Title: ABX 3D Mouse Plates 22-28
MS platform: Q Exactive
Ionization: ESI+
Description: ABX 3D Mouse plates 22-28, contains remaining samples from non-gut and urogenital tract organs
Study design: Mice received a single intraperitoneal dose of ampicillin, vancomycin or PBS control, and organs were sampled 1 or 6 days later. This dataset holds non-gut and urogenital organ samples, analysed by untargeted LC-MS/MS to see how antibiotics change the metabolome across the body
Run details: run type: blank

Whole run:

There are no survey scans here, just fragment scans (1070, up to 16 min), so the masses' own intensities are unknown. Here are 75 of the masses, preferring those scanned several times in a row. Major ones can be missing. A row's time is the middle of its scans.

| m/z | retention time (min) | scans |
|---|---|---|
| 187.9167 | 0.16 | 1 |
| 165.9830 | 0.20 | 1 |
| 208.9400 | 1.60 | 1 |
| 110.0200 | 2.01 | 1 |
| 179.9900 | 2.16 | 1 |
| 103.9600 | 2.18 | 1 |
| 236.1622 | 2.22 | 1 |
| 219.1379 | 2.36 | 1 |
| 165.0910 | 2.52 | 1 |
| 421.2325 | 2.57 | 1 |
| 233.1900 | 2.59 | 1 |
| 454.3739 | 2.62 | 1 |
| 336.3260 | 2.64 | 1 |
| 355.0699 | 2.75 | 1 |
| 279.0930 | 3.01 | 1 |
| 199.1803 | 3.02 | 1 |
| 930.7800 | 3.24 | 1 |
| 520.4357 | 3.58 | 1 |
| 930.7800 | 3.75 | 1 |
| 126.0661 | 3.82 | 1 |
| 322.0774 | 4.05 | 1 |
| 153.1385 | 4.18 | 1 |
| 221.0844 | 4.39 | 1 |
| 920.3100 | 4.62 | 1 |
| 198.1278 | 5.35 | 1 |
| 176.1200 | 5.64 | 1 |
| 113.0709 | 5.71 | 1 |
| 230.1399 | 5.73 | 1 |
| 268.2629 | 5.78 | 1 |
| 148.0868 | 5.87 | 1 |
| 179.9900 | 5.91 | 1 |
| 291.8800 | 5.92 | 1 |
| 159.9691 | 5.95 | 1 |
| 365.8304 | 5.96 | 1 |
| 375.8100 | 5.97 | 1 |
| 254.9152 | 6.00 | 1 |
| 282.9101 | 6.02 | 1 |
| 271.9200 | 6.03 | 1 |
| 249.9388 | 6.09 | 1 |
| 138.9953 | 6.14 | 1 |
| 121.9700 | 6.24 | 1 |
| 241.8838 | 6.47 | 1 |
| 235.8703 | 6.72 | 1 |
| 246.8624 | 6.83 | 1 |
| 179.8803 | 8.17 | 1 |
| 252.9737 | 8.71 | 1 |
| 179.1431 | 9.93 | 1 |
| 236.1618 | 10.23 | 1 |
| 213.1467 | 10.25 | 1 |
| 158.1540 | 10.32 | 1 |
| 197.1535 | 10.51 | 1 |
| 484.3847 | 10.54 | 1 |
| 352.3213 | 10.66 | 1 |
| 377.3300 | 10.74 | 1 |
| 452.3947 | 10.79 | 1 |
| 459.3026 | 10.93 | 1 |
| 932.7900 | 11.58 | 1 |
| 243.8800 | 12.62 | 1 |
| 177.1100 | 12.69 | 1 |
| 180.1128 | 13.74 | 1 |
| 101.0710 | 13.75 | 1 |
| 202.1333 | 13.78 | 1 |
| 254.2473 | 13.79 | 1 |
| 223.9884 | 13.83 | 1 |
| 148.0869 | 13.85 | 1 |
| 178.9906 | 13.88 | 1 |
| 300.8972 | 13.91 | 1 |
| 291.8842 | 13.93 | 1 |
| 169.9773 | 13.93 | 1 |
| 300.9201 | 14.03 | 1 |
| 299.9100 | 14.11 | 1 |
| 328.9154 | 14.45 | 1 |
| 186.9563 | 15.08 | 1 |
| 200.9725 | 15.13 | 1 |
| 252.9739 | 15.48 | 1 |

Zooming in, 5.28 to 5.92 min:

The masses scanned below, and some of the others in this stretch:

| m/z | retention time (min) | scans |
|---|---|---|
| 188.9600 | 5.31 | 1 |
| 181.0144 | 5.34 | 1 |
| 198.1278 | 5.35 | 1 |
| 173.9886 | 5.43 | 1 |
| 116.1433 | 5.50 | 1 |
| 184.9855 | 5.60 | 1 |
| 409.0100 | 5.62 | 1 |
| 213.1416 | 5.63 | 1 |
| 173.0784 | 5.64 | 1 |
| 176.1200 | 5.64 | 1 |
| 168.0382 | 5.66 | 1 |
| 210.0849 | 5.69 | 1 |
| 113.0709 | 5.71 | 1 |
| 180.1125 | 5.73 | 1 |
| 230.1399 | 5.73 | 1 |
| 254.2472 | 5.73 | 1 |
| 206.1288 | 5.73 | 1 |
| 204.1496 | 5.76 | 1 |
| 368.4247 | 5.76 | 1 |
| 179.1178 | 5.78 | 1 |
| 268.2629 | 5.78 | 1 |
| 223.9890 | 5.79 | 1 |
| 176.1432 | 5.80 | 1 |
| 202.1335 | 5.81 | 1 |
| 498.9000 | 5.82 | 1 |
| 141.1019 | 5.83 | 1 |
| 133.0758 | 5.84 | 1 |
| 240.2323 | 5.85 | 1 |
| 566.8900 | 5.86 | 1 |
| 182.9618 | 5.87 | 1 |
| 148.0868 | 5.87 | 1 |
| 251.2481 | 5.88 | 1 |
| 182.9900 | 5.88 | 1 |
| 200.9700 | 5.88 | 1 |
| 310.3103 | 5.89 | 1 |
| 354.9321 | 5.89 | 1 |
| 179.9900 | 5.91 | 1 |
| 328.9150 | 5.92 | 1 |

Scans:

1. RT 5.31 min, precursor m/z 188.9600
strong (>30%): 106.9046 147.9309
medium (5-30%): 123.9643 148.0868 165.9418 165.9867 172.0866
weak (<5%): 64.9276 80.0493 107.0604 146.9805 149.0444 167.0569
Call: Reads as inorganic or metal-containing ion. Estimated probability 0.80.

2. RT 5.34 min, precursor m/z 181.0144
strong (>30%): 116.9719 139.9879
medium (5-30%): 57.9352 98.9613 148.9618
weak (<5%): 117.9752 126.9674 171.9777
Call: Reads as inorganic or metal-containing ion. Estimated probability 0.80.

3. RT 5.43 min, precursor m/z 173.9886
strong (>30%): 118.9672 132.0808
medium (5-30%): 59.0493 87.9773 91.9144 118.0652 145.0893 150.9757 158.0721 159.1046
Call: Formula: undetermined. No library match.

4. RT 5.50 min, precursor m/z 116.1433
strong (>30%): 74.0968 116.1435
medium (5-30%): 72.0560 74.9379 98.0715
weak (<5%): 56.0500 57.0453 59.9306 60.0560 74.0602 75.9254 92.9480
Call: Ion C7H18N+, likely [M+H]+ of C7H17N; structure open.

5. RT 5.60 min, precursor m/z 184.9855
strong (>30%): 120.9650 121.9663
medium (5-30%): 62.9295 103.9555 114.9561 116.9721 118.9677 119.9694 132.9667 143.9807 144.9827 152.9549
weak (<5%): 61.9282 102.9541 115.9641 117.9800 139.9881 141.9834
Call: Reads as inorganic or metal-containing ion. Estimated probability 0.80.

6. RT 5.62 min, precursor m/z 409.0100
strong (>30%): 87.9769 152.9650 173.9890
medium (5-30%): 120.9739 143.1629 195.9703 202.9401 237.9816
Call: Reads as inorganic or metal-containing ion. Estimated probability 0.80.

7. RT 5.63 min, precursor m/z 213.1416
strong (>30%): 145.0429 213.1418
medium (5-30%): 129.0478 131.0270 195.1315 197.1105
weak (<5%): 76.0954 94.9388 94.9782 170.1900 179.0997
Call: Mass differences fit H2O to 195.1315. Formula: undetermined. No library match.

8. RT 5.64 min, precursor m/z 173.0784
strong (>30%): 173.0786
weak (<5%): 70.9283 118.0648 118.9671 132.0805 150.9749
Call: Reads as inorganic or metal-containing ion. A better scan would help confirm this. Estimated probability 0.71.

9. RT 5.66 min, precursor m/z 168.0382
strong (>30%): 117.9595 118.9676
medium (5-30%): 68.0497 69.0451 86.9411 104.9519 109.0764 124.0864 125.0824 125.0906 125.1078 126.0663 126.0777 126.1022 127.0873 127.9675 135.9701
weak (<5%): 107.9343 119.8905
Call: Formula: undetermined. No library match.

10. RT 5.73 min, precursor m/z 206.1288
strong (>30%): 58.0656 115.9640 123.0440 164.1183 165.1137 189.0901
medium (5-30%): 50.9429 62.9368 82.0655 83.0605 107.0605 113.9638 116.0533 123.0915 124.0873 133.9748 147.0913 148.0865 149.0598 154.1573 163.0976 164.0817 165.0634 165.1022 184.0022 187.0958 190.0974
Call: Mass differences fit C2H2O to 164.1183, C3H6 to 164.0817. Formula: undetermined. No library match.

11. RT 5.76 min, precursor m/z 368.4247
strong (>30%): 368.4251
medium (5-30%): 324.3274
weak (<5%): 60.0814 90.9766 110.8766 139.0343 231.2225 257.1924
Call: Tentative composition C25H54N+.

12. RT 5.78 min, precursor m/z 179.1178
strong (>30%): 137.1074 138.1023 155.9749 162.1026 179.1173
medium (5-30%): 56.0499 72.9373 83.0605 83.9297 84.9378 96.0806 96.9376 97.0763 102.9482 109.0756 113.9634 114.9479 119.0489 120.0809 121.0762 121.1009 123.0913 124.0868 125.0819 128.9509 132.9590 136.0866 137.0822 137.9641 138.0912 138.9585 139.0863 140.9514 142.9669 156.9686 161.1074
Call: Tentative composition C10H15N2O+. The call may need more than this one scan.

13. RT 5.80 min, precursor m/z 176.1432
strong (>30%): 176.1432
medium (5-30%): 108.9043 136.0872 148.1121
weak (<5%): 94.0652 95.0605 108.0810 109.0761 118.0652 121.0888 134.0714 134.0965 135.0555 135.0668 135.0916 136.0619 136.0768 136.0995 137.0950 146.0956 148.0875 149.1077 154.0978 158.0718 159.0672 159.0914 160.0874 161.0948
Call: Tentative composition C12H18N+. The call may need more than this one scan.

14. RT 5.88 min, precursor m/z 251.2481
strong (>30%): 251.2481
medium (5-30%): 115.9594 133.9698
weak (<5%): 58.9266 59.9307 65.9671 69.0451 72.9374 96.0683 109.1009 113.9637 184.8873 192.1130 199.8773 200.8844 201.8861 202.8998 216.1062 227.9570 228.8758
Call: Formula: undetermined. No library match.

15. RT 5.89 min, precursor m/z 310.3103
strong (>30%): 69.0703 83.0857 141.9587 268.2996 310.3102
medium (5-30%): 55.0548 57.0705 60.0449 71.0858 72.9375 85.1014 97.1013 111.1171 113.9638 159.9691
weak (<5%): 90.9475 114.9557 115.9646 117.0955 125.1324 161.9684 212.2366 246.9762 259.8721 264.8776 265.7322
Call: Ion C20H40NO+, likely [M+H]+ of C20H39NO; structure open. Estimated probability 0.76.
Peak formulas, by exact mass:
  55.0548: C4H7+
  57.0705: C4H9+
  60.0449: C2H6NO+
  69.0703: C5H9+
  71.0858: C5H11+
  83.0857: C6H11+
  85.1014: C6H13+
  97.1013: C7H13+
  111.1171: C8H15+
  125.1324: C9H17+
  212.2366: C14H30N+ (C6H10O lost)
  268.2996: C18H38N+ (C2H2O lost)
  310.3102: precursor
Chance of each structure for C20H39NO [M+H]+:
  N-[(Z)-octadec-9-enyl]acetamide, CCCCCCCCC=CCCCCCCCCNC(C)=O 0.22
  not listed 0.78

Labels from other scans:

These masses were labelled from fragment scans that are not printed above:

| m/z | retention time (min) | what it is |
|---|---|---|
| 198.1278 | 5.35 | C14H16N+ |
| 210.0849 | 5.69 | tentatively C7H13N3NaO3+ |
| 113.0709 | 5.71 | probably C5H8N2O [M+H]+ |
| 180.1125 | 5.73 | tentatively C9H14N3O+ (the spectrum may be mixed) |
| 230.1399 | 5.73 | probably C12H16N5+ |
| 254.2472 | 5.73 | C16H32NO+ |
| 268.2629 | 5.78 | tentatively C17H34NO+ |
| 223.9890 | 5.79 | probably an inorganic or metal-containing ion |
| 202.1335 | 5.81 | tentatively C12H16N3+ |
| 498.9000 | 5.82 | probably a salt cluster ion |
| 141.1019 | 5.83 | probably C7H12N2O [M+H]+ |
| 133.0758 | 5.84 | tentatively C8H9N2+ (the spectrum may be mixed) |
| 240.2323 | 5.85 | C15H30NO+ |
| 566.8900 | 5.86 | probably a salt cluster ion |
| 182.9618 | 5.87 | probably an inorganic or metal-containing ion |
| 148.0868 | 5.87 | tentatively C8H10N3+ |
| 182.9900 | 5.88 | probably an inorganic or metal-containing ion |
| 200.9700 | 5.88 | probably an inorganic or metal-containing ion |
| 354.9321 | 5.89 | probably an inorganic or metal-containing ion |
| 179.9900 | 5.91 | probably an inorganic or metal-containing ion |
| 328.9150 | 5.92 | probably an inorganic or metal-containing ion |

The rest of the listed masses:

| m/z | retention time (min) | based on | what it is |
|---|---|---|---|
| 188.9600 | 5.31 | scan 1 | probably an inorganic or metal-containing ion |
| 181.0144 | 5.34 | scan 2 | probably an inorganic or metal-containing ion |
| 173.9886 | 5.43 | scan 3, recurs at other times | no label (perhaps background, or a peak's tail) |
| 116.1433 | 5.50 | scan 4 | probably C7H17N [M+H]+ |
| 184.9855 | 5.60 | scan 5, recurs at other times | probably an inorganic or metal-containing ion (perhaps background, or a peak's tail) |
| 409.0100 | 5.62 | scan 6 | probably an inorganic or metal-containing ion |
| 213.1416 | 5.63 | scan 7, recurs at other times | no label (perhaps background, or a peak's tail) |
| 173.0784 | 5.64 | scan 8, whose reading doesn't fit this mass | no label |
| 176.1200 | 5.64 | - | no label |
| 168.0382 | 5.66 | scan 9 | no label |
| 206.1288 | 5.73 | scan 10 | no label |
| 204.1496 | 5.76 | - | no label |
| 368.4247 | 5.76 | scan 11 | tentatively C25H54N+ |
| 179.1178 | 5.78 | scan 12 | tentatively C10H15N2O+ |
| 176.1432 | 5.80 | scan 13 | tentatively C12H18N+ |
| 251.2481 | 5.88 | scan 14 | no label |
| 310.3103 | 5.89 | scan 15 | probably C20H39NO [M+H]+ |